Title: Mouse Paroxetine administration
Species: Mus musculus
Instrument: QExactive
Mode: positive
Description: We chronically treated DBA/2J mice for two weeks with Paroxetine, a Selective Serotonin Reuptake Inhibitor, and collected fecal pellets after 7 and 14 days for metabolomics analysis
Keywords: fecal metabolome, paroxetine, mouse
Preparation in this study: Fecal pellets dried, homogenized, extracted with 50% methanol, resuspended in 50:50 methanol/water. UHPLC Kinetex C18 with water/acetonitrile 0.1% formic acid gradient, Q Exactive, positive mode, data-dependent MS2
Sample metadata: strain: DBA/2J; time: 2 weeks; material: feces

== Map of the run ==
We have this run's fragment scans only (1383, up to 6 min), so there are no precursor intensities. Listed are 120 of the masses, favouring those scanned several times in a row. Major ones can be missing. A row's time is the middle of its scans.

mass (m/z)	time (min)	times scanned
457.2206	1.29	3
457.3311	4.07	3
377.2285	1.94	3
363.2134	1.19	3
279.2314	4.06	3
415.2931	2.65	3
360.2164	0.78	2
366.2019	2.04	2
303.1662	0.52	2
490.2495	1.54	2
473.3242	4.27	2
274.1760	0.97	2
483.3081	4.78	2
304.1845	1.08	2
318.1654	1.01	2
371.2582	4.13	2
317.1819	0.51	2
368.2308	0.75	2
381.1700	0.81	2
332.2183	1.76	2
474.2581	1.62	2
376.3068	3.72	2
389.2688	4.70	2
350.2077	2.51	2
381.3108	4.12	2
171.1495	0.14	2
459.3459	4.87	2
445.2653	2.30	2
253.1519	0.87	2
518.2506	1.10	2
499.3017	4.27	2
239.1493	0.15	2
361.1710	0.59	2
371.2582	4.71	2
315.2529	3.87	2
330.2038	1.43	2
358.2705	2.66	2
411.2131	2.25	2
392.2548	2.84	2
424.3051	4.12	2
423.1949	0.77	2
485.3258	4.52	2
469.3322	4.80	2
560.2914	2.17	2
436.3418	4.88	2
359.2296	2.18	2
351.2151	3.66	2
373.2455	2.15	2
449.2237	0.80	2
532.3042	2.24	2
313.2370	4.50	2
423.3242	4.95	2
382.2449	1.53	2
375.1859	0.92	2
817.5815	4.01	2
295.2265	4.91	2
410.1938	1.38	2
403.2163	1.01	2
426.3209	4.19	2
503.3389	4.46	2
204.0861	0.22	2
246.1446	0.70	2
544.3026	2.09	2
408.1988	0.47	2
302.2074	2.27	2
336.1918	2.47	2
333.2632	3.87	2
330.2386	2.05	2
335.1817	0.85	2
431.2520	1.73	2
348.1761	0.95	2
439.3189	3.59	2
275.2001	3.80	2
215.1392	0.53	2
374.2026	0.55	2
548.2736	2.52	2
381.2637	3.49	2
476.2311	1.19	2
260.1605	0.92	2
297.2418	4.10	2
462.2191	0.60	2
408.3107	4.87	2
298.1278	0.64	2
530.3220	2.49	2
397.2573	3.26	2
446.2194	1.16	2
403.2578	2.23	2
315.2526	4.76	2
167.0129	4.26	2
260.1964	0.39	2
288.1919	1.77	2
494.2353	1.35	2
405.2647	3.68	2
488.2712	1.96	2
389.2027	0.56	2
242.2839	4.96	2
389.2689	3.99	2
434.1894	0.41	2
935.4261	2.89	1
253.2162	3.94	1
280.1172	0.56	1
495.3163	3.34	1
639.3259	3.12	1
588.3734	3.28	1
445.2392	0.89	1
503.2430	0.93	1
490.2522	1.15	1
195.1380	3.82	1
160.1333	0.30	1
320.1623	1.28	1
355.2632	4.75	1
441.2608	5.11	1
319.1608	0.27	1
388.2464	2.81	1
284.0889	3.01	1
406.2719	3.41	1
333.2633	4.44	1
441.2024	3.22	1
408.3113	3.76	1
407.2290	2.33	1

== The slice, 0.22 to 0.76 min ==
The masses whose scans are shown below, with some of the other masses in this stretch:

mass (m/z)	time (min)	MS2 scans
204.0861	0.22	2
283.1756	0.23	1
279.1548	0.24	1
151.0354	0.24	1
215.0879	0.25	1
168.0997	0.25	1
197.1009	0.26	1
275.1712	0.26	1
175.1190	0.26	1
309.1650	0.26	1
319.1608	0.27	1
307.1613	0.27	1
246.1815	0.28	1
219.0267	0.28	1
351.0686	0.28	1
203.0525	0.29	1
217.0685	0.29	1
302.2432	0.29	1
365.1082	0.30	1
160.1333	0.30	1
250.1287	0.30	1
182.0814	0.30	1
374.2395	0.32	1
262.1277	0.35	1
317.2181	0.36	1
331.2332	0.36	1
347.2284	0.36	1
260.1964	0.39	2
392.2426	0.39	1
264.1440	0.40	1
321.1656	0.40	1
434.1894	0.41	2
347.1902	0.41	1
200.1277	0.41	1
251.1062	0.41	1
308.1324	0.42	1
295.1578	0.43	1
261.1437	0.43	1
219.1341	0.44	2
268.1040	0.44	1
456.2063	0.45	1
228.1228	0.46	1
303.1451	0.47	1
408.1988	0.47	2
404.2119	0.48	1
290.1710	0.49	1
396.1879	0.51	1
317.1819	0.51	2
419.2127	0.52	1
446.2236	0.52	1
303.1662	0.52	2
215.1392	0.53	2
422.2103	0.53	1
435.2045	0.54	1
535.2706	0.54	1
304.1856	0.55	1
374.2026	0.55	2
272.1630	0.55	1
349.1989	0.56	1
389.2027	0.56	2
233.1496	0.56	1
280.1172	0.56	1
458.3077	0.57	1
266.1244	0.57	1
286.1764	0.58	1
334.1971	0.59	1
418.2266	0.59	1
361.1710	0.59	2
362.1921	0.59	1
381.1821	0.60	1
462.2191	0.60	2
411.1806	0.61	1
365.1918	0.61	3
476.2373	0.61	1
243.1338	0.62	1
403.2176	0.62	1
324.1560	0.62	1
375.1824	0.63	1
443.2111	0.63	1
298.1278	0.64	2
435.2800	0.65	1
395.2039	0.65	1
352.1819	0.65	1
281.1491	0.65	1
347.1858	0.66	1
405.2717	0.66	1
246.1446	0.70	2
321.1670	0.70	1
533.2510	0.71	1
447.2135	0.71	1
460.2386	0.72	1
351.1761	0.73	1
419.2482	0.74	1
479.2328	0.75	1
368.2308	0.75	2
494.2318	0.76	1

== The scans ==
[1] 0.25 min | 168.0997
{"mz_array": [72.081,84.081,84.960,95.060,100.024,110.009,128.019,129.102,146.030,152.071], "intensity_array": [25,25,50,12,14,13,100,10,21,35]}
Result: By mass alone: 95.060 C5H7N2+, 84.081 C5H10N+, 72.081 C4H10N+. No formula scored well. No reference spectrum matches.

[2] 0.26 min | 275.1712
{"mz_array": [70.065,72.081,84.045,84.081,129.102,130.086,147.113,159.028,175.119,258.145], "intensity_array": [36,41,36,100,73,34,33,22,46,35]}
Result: Best formula C11H22N4O4 as [M+H]+; not identified further.
Annotated peaks: 70.065 C4H8N+; 72.081 C4H10N+; 84.045 C4H6NO+; 84.081 C5H10N+; 130.086 C6H12NO2+; 147.113 C6H15N2O2+; 159.028 C4H5N3O4+•; 175.119 C6H15N4O2+; 258.145 C11H20N3O4+

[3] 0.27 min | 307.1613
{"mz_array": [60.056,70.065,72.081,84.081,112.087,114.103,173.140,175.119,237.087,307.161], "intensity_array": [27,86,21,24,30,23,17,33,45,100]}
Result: Likely formula C11H22N4O6 ([M+H]+, ion C11H23N4O6+).
Annotated peaks: 70.065 C4H8N+; 72.081 C4H10N+; 84.081 C5H10N+; 112.087 C5H10N3+; 114.103 C5H12N3+; 173.140 C7H17N4O+; 175.119 C6H15N4O2+; 307.161 C11H23N4O6+ (precursor)

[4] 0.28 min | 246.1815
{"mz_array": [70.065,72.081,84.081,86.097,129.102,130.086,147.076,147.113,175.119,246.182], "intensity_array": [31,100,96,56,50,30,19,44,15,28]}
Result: Likely formula C11H23N3O3 ([M+H]+, ion C11H24N3O3+).
Possible structures for C11H23N3O3 [M+H]+ (probability): Valyllysine, CC(C)C(N)C(=O)NC(CCCCN)C(=O)O (39%); Lysylvaline, CC(C)C(NC(=O)C(N)CCCCN)C(=O)O (5%); none of these (56%)
Annotated peaks: 70.065 C4H8N+; 72.081 C4H10N+; 84.081 C5H10N+; 86.097 C5H12N+; 130.086 C6H12NO2+; 147.076 C5H11N2O3+; 147.113 C6H15N2O2+; 246.182 C11H24N3O3+ (precursor)

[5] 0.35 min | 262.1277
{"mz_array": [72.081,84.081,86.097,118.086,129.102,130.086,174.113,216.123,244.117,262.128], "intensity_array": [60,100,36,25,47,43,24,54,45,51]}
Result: Composition C11H20NO6+; not identified further.
Annotated peaks: 72.081 C4H10N+; 84.081 C5H10N+; 86.097 C5H12N+; 118.086 C5H12NO2+; 130.086 C6H12NO2+; 174.113 C8H16NO3+; 216.123 C10H18NO4+; 244.117 C11H18NO5+; 262.128 C11H20NO6+ (precursor)

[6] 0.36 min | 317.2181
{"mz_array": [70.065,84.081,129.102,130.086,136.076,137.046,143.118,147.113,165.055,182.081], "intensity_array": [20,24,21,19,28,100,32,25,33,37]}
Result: Likely formula C14H28N4O4 ([M+H]+, ion C14H29N4O4+).
Possible structures for C14H28N4O4 [M+H]+ (probability): glycylisoleucyllysine, CCC(C)C(NC(=O)CN)C(=O)NC(CCCCN)C(=O)O (6%); leucylglycyllysine, CC(C)CC(N)C(=O)NCC(=O)NC(CCCCN)C(=O)O (3%); isoleucylglycyllysine, CCC(C)C(N)C(=O)NCC(=O)NC(CCCCN)C(=O)O (3%); none of these (88%)
Annotated peaks: 70.065 C4H8N+; 84.081 C5H10N+; 130.086 C6H12NO2+; 136.076 C8H10NO+; 137.046 C5H5N4O+; 143.118 C7H15N2O+; 147.113 C6H15N2O2+; 165.055 C9H9O3+

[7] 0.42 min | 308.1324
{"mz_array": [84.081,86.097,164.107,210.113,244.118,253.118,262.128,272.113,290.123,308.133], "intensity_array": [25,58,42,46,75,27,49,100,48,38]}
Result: Likely formula C12H21NO8 ([M+H]+, ion C12H22NO8+). Likely class: Carboxylic acids and derivatives.
Possible structures for C12H21NO8 [M+H]+ (probability): CC(C)CC(NC(=O)C1OC(O)C(O)C(O)C1O)C(=O)O (in silico) (14%); CCC(C)C(NC(=O)C1OC(O)C(O)C(O)C1O)C(=O)O (in silico) (3%); none of these (83%)
Annotated peaks: 84.081 C5H10N+; 86.097 C5H12N+; 164.107 C10H14NO+; 210.113 C11H16NO3+; 244.118 C11H18NO5+; 262.128 C11H20NO6+; 272.113 C12H18NO6+; 290.123 C12H20NO7+; 308.133 C12H22NO8+ (precursor)

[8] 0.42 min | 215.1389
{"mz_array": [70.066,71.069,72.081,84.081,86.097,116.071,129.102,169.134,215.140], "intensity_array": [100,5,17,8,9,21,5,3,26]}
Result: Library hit: H-Pro-Val-OH; C10H18N2O3; [M+H]+; CC(C)C(NC(=O)C1CCCN1)C(=O)O.
Annotated peaks: 70.066 C4H8N+ pyrrolinium (proline/pyrrolidine immonium); 72.081 C4H10N+ valine immonium; 84.081 C5H10N+; 86.097 C5H12N+; 116.071 C5H10NO2+ (piece *NC(C(=O)O)C(C)C); 169.134 C9H17N2O+; 215.140 C10H19N2O3+ (precursor)

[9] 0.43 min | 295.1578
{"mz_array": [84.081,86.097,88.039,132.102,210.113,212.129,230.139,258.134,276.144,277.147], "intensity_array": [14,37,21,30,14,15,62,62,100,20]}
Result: By mass alone: 88.039 C3H6NO2+, 86.097 C5H12N+, 84.081 C5H10N+. No formula scored well. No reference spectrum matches.

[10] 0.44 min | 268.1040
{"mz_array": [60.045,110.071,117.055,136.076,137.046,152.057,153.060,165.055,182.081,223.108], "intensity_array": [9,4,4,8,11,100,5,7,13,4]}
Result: Likely formula C10H13N5O4 ([M+H]+, ion C10H14N5O4+).
Possible structures for C10H13N5O4 [M+H]+ (probability): 2'-Deoxyguanosine, N=c1nc(O)c2ncn(C3CC(O)C(CO)O3)c2[nH]1 (21%); Nc1nc2nn(C3CC(O)C(CO)O3)cc2c(=O)[nH]1 (6%); O=c1[nH]c(NC2CC(O)C(CO)O2)nc2nc[nH]c12 (5%); none of these (68%)
Annotated peaks: 60.045 C2H6NO+; 110.071 C5H8N3+; 117.055 C5H9O3+; 136.076 C8H10NO+; 137.046 C5H5N4O+; 152.057 C5H6N5O+

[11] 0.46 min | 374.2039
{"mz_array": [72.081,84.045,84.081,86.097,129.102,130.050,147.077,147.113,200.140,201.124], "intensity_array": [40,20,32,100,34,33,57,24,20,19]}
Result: Likely formula C15H27N5O6 ([M+H]+, ion C15H28N5O6+).
Annotated peaks: 72.081 C4H10N+; 84.045 C4H6NO+; 84.081 C5H10N+; 86.097 C5H12N+; 130.050 C5H8NO3+; 147.077 C5H11N2O3+; 147.113 C6H15N2O2+; 200.140 C9H18N3O2+; 201.124 C9H17N2O3+

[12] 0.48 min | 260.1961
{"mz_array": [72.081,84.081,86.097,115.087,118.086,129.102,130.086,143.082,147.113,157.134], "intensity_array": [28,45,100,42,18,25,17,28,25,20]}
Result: Formula C12H25N3O3, ion [M+H]+. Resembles Lysyl-Isoleucine (C(N)(CCCCN)C(=O)NC(C(=O)O)C(C)CC) but not peak for peak; possibly an isomer. The isomer isoleucyl-lysine (CCC(C)C(N)C(=O)NC(CCCCN)C(=O)O) fits about as well.
Annotated peaks: 72.081 C4H10N+; 84.081 C5H10N+; 86.097 C5H12N+; 118.086 C5H12NO2+; 130.086 C6H12NO2+; 147.113 C6H15N2O2+

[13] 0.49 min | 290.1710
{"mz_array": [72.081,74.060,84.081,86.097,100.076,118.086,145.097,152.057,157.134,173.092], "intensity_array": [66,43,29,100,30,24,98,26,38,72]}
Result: Likely formula C12H23N3O5 ([M+H]+, ion C12H24N3O5+).
Annotated peaks: 72.081 C4H10N+; 74.060 C3H8NO+; 84.081 C5H10N+; 86.097 C5H12N+; 100.076 C5H10NO+; 118.086 C5H12NO2+; 145.097 C6H13N2O2+; 157.134 C8H17N2O+; 173.092 C7H13N2O3+

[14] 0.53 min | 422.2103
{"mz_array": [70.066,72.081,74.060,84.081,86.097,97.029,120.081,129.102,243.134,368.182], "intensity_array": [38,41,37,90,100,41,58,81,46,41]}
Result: By mass alone: 86.097 C5H12N+, 84.081 C5H10N+, 74.060 C3H8NO+, 72.081 C4H10N+, 70.066 C4H8N+. Ranked ion formulas (unconfirmed): C21H32N3O4S+, score 0.20. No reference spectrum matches.

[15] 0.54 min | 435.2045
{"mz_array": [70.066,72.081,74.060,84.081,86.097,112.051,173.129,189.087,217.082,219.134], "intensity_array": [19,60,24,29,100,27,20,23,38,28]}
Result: By mass alone: 86.097 C5H12N+, 84.081 C5H10N+, 74.060 C3H8NO+, 72.081 C4H10N+, 70.066 C4H8N+. No formula scored well. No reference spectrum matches.

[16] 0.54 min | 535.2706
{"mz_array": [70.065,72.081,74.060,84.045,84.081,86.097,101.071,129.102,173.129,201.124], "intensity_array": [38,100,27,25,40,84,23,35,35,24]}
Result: Likely formula C21H38N6O10 ([M+H]+, ion C21H39N6O10+). A better scan would help confirm this.
Possible structures for C21H38N6O10 [M+H]+ (probability): CC(C)C(N)C(=O)NC(C(=O)NC(CC(N)=O)C(=O)NC(C(=O)NC(C(=O)O)C(C)O)C(C)O)C(C)O (9%); CC(N)C(=O)NCC(=O)NC(CO)C(=O)NC(C(=O)NC(C(=O)NC(C(=O)O)C(C)O)C(C)O)C(C)C (in silico) (3%); none of these (88%)
Annotated peaks: 70.065 C4H8N+; 72.081 C4H10N+; 74.060 C3H8NO+; 84.045 C4H6NO+; 84.081 C5H10N+; 86.097 C5H12N+; 101.071 C4H9N2O+; 173.129 C8H17N2O2+; 201.124 C9H17N2O3+

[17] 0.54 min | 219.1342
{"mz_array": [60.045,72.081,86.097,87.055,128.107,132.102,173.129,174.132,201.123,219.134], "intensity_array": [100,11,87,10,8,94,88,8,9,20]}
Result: [M+H]+ of Serylleucine (C9H18N2O4); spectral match. CC(C)CC(NC(=O)C(N)CO)C(=O)O The isomer Ser-Ile (CCC(C)C(NC(=O)C(N)CO)C(=O)O) fits about as well.
Annotated peaks: 60.045 C2H6NO+; 72.081 C4H10N+; 86.097 C5H12N+; 87.055 C3H7N2O+; 128.107 C7H14NO+; 132.102 C6H14NO2+; 173.129 C8H17N2O2+; 201.123 C9H17N2O3+; 219.134 C9H19N2O4+ (precursor)

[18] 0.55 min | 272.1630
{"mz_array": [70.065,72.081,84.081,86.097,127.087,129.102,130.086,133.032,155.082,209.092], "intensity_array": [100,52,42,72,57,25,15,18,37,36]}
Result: By mass alone: 86.097 C5H12N+, 84.081 C5H10N+, 72.081 C4H10N+, 70.065 C4H8N+. No formula scored well. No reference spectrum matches.

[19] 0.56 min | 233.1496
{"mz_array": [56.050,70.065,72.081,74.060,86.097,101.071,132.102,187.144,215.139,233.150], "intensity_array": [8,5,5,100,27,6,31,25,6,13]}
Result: Likely formula C10H20N2O4 ([M+H]+, ion C10H21N2O4+).
Annotated peaks: 56.050 C3H6N+; 70.065 C4H8N+; 72.081 C4H10N+; 74.060 C3H8NO+; 86.097 C5H12N+; 101.071 C4H9N2O+; 132.102 C6H14NO2+; 187.144 C9H19N2O2+; 215.139 C10H19N2O3+; 233.150 C10H21N2O4+ (precursor)

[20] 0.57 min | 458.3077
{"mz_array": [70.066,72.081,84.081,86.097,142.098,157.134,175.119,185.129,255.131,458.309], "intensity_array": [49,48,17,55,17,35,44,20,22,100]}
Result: Likely formula C20H39N7O5 ([M+H]+, ion C20H40N7O5+). Likely class: Polypeptides.
Annotated peaks: 70.066 C4H8N+; 72.081 C4H10N+; 84.081 C5H10N+; 86.097 C5H12N+; 142.098 C6H12N3O+; 157.134 C8H17N2O+; 175.119 C6H15N4O2+; 185.129 C9H17N2O2+; 255.131 C10H17N5O3+•; 458.309 C20H40N7O5+ (precursor)

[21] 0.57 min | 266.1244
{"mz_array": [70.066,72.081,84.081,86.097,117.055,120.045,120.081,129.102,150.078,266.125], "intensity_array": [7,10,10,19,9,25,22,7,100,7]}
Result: Likely formula C11H15N5O3 ([M+H]+, ion C11H16N5O3+). Likely class: Purine nucleosides.
Annotated peaks: 70.066 C4H8N+; 72.081 C4H10N+; 84.081 C5H10N+; 86.097 C5H12N+; 117.055 C5H9O3+; 120.045 C7H6NO+; 150.078 C6H8N5+; 266.125 C11H16N5O3+ (precursor)

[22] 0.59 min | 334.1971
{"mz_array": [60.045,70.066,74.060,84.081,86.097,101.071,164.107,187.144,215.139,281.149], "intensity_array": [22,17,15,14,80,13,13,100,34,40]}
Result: Tentatively Leu-Thr-Thr, CC(C)CC(N)C(=O)NC(C(=O)NC(C(=O)O)C(C)O)C(C)O or a related isomer (C14H27N3O6, [M+H]+).
Possible structures for C14H27N3O6 [M+H]+ (probability): Leu-Thr-Thr, CC(C)CC(N)C(=O)NC(C(=O)NC(C(=O)O)C(C)O)C(C)O (28%); Ile-Thr-Thr, CCC(C)C(N)C(=O)NC(C(=O)NC(C(=O)O)C(C)O)C(C)O (8%); none of these (64%)
Annotated peaks: 60.045 C2H6NO+; 70.066 C4H8N+; 74.060 C3H8NO+; 84.081 C5H10N+; 86.097 C5H12N+; 101.071 C4H9N2O+; 164.107 C10H14NO+; 187.144 C9H19N2O2+; 215.139 C10H19N2O3+; 281.149 C14H21N2O4+

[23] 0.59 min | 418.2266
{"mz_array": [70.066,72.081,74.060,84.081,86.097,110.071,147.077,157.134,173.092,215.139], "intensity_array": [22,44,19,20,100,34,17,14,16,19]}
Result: By mass alone: 147.077 C5H11N2O3+, 86.097 C5H12N+, 84.081 C5H10N+, 74.060 C3H8NO+, 72.081 C4H10N+, 70.066 C4H8N+. No formula scored well. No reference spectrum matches.

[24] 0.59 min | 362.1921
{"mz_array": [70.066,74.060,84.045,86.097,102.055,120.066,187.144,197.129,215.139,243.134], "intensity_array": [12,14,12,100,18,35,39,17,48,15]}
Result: Likely formula C15H27N3O7 ([M+H]+, ion C15H28N3O7+).
Possible structures for C15H27N3O7 [M+H]+ (probability): Leu-Glu-Thr, CC(C)CC(N)C(=O)NC(CCC(=O)O)C(=O)NC(C(=O)O)C(C)O (9%); Ile-Glu-Thr, CCC(C)C(N)C(=O)NC(CCC(=O)O)C(=O)NC(C(=O)O)C(C)O (5%); Leu-Thr-Glu, CC(C)CC(N)C(=O)NC(C(=O)NC(CCC(=O)O)C(=O)O)C(C)O (4%); none of these (82%)
Annotated peaks: 70.066 C4H8N+; 74.060 C3H8NO+; 84.045 C4H6NO+; 86.097 C5H12N+; 102.055 C4H8NO2+; 187.144 C9H19N2O2+; 197.129 C10H17N2O2+; 215.139 C10H19N2O3+; 243.134 C11H19N2O4+

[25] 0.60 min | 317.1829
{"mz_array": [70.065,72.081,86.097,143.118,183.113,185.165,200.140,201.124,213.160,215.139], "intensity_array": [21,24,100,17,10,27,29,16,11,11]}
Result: Likely formula C13H24N4O5 ([M+H]+, ion C13H25N4O5+).
Annotated peaks: 70.065 C4H8N+; 72.081 C4H10N+; 86.097 C5H12N+; 143.118 C7H15N2O+; 183.113 C9H15N2O2+; 185.165 C10H21N2O+; 200.140 C9H18N3O2+; 201.124 C9H17N2O3+; 213.160 C11H21N2O2+; 215.139 C10H19N2O3+

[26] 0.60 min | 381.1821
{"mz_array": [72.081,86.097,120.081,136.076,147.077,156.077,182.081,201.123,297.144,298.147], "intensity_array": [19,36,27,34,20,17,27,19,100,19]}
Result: By mass alone: 147.077 C5H11N2O3+, 86.097 C5H12N+, 72.081 C4H10N+. Ranked ion formulas (unconfirmed): C19H29N2O4S+, score 0.18. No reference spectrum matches.

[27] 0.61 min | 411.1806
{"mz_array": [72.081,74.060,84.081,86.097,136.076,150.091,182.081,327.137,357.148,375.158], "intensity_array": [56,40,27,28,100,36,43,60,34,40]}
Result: Mass differences fit 2 H2O to 375.158, 3 H2O to 357.148. Ranked ion formulas (unconfirmed): C20H28KN4O3+, score 0.63. Top candidate: [M+K]+ of C20H28N4O3. Under C20H28KN4O3+: assigned ions: 375.158 C20H24KN4O+, 357.148 C20H22KN4+, 327.137 C18H24KO3+, 182.081 C9H12NO3+, 150.091 C9H12NO+, 136.076 C8H10NO+, 86.097 C5H12N+, 84.081 C5H10N+, 74.060 C3H8NO+, 72.081 C4H10N+. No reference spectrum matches.

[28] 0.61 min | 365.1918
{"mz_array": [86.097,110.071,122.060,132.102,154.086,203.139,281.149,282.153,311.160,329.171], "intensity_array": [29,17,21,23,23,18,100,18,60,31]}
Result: Likely formula C15H28N2O8 ([M+H]+, ion C15H29N2O8+).
Annotated peaks: 86.097 C5H12N+; 122.060 C7H8NO+; 132.102 C6H14NO2+; 154.086 C8H12NO2+; 203.139 C9H19N2O3+; 281.149 C14H21N2O4+; 311.160 C15H23N2O5+; 329.171 C15H25N2O6+

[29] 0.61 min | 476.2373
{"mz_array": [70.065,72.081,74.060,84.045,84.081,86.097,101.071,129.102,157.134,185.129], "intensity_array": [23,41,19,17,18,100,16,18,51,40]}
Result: By mass alone: 101.071 C4H9N2O+, 86.097 C5H12N+, 84.081 C5H10N+, 84.045 C4H6NO+, 74.060 C3H8NO+, 72.081 C4H10N+, 70.065 C4H8N+. No formula scored well. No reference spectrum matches.

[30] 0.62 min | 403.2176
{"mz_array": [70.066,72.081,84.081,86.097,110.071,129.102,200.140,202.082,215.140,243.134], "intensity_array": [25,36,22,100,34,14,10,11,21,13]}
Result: Likely formula C17H30N4O7 ([M+H]+, ion C17H31N4O7+).
Annotated peaks: 70.066 C4H8N+; 72.081 C4H10N+; 84.081 C5H10N+; 86.097 C5H12N+; 110.071 C5H8N3+; 200.140 C9H18N3O2+; 202.082 C7H12N3O4+; 215.140 C10H19N2O3+; 243.134 C11H19N2O4+

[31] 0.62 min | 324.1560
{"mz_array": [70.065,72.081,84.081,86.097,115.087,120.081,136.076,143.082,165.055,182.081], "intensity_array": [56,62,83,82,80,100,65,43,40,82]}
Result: Tentatively Ala-Ala-Tyr, CC(N)C(=O)NC(C)C(=O)NC(Cc1ccc(O)cc1)C(=O)O or a related isomer (C15H21N3O5, [M+H]+).
Annotated peaks: 70.065 C4H8N+; 72.081 C4H10N+; 84.081 C5H10N+; 86.097 C5H12N+; 115.087 C5H11N2O+; 136.076 C8H10NO+; 143.082 C6H11N2O2+; 165.055 C9H9O3+; 182.081 C9H12NO3+

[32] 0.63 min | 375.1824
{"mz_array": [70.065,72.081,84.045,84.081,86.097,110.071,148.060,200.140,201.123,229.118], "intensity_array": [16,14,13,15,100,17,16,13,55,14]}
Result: By mass alone: 86.097 C5H12N+, 84.081 C5H10N+, 84.045 C4H6NO+, 72.081 C4H10N+, 70.065 C4H8N+. No formula scored well. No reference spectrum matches.

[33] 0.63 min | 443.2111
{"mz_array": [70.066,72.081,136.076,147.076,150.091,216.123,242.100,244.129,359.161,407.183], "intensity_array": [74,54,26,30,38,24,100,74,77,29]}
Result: By mass alone: 147.076 C5H11N2O3+, 72.081 C4H10N+, 70.066 C4H8N+. No formula scored well. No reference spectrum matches.

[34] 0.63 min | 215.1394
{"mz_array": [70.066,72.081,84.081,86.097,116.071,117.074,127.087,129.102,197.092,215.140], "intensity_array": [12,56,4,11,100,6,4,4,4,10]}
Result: Elutes with scan 19, and the two masses fit one molecule, C10H20N2O4, as [M+H]+ there and [M+H-H2O]+ here. From this scan alone: C10H18N2O3, seen as [M+H]+. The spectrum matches Valylproline, CC(C)C(N)C(=O)N1CCCC1C(=O)O (MSI level 2).
Annotated peaks: 70.066 C4H8N+ pyrrolinium (proline/pyrrolidine immonium); 72.081 C4H10N+ valine immonium; 84.081 C5H10N+; 86.097 C5H12N+; 116.071 C5H10NO2+ (piece *N1CCCC1C(=O)O); 127.087 C6H11N2O+; 215.140 C10H19N2O3+ (precursor)

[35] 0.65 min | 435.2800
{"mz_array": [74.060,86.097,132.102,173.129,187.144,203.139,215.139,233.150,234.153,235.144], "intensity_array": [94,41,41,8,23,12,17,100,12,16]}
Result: By mass alone: 86.097 C5H12N+, 74.060 C3H8NO+. No formula scored well. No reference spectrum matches.

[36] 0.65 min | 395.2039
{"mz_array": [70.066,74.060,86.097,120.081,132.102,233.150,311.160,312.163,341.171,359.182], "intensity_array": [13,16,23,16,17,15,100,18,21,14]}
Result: Likely formula C16H30N2O9 ([M+H]+, ion C16H31N2O9+).
Annotated peaks: 70.066 C4H8N+; 74.060 C3H8NO+; 86.097 C5H12N+; 132.102 C6H14NO2+; 233.150 C10H21N2O4+; 311.160 C15H23N2O5+; 341.171 C16H25N2O6+; 359.182 C16H27N2O7+

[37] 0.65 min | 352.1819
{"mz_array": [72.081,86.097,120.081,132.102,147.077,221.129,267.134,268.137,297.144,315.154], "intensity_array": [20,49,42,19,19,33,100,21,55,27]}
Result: By mass alone: 147.077 C5H11N2O3+, 86.097 C5H12N+, 72.081 C4H10N+. No formula scored well. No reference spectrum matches.

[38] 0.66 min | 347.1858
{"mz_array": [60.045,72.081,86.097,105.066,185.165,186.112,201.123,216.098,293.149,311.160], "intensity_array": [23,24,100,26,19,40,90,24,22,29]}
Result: By mass alone: 105.066 C3H9N2O2+, 86.097 C5H12N+, 72.081 C4H10N+, 60.045 C2H6NO+. No formula scored well. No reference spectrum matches.

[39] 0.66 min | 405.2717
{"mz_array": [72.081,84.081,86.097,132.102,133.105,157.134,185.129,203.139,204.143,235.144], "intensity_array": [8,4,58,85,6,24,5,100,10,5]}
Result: Composition C18H37N4O6+; not identified further.
Annotated peaks: 72.081 C4H10N+; 84.081 C5H10N+; 86.097 C5H12N+; 132.102 C6H14NO2+; 157.134 C8H17N2O+; 185.129 C9H17N2O2+; 203.139 C9H19N2O3+

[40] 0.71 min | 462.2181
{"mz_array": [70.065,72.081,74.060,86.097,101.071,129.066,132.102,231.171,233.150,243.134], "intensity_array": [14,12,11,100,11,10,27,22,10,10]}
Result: By mass alone: 129.066 C5H9N2O2+, 101.071 C4H9N2O+, 86.097 C5H12N+, 74.060 C3H8NO+, 72.081 C4H10N+, 70.065 C4H8N+. No formula scored well. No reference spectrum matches.

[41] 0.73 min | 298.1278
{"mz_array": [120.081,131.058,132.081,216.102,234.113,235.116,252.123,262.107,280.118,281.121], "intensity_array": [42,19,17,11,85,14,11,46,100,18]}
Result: Level 3: related to the [M+H]+ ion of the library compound, O=CC(NC(Cc1ccccc1)C(=O)O)C(O)C(O)C(O)CO, with -CH2O (-30.0106 Da). That gives C14H19NO6 ([M+H]+). The formula is firmer than the structure.
Annotated peaks: 132.081 C9H10N+; 216.102 C13H14NO2+; 234.113 C13H16NO3+; 252.123 C13H18NO4+; 262.107 C14H16NO4+; 280.118 C14H18NO5+

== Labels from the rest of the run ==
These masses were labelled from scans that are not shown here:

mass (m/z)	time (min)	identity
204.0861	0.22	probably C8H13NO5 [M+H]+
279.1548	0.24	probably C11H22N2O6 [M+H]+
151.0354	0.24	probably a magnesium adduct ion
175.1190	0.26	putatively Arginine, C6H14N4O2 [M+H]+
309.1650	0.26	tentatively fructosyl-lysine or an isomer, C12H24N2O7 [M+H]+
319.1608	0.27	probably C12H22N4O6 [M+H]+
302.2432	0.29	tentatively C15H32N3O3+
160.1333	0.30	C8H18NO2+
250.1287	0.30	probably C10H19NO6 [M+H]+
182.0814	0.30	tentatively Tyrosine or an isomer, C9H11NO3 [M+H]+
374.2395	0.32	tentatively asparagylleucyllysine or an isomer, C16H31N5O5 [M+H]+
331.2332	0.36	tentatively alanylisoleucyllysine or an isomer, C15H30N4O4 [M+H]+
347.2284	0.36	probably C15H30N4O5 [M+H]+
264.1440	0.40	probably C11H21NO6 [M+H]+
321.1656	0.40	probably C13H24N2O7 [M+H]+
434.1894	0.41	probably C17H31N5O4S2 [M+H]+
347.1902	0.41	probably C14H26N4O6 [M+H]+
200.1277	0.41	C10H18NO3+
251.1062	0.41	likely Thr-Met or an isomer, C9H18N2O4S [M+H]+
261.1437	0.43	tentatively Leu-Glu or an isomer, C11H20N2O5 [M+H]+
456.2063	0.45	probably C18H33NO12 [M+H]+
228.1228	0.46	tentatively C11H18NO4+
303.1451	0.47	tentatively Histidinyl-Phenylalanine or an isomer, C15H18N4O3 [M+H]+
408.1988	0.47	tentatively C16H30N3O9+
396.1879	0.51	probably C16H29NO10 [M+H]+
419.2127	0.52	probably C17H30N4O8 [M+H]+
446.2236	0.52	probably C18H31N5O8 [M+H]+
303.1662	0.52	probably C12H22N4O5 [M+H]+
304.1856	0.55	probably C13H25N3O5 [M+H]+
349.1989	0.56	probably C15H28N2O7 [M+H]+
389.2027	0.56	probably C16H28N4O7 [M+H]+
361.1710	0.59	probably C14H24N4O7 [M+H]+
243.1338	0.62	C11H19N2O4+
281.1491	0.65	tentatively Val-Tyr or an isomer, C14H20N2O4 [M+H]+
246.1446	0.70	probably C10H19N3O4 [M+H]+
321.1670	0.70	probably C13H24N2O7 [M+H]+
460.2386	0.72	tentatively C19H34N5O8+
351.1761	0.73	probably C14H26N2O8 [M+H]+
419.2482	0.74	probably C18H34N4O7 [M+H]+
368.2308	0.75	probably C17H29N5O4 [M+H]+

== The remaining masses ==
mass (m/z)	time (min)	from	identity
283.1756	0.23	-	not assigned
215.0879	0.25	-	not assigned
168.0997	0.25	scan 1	not assigned
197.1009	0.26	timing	probably [M+Na]+ of the molecule that gives 175.1190 (putatively Arginine)
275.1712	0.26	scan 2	probably C11H22N4O4 [M+H]+
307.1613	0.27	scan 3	probably C11H22N4O6 [M+H]+
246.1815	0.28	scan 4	probably C11H23N3O3 [M+H]+
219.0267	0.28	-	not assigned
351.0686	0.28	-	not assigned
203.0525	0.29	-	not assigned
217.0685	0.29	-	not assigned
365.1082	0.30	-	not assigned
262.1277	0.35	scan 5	C11H20NO6+
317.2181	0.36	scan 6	probably C14H28N4O4 [M+H]+
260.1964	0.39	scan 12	tentatively Lysyl-Isoleucine or an isomer, C12H25N3O3 [M+H]+
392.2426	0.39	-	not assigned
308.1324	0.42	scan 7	probably C12H21NO8 [M+H]+
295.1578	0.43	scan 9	not assigned
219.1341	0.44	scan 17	putatively Serylleucine or an isomer, C9H18N2O4 [M+H]+
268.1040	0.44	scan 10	probably C10H13N5O4 [M+H]+
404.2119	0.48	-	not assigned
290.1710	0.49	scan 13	probably C12H23N3O5 [M+H]+
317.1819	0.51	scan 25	probably C13H24N4O5 [M+H]+
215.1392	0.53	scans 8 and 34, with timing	putatively H-Pro-Val-OH, C10H18N2O3 [M+H]+, though it may just be [M+H-H2O]+ of the molecule that gives 233.1496 (C10H20N2O4)
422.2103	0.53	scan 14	not assigned
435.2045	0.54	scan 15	not assigned
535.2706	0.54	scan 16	probably C21H38N6O10 [M+H]+
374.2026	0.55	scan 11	probably C15H27N5O6 [M+H]+
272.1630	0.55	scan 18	not assigned
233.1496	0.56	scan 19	probably C10H20N2O4 [M+H]+
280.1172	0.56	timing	probably [M+H-H2O]+ of the molecule that gives 298.1278 (C14H19NO6)
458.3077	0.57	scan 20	probably C20H39N7O5 [M+H]+
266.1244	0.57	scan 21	probably C11H15N5O3 [M+H]+
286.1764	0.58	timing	probably [M+H-H2O]+ of the molecule that gives 304.1856 (C13H25N3O5)
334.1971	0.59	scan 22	tentatively Leu-Thr-Thr or an isomer, C14H27N3O6 [M+H]+
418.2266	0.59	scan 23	not assigned
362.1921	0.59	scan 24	probably C15H27N3O7 [M+H]+
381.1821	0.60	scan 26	not assigned
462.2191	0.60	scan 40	not assigned
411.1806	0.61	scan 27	not assigned
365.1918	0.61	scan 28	probably C15H28N2O8 [M+H]+
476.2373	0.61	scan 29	not assigned
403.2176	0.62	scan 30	probably C17H30N4O7 [M+H]+
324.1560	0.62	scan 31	tentatively Ala-Ala-Tyr or an isomer, C15H21N3O5 [M+H]+
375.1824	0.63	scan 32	not assigned
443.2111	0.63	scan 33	not assigned
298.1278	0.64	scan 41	probably C14H19NO6 [M+H]+
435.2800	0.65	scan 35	not assigned
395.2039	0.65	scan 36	probably C16H30N2O9 [M+H]+
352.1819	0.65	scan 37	not assigned
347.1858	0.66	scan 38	not assigned
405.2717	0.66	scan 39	C18H37N4O6+
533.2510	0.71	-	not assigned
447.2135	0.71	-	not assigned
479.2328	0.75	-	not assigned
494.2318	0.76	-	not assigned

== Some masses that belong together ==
- At 0.26 min, 2 masses probably come from one molecule, putatively Arginine (C6H14N4O2): 175.1190 [M+H]+ and 197.1009 [M+Na]+.
- At 0.55 min, 2 masses probably come from one molecule, C13H25N3O5: 304.1856 [M+H]+ and 286.1764 [M+H-H2O]+.
- At 0.64 min, 2 masses probably come from one molecule, C14H19NO6: 298.1278 [M+H]+ and 280.1172 [M+H-H2O]+.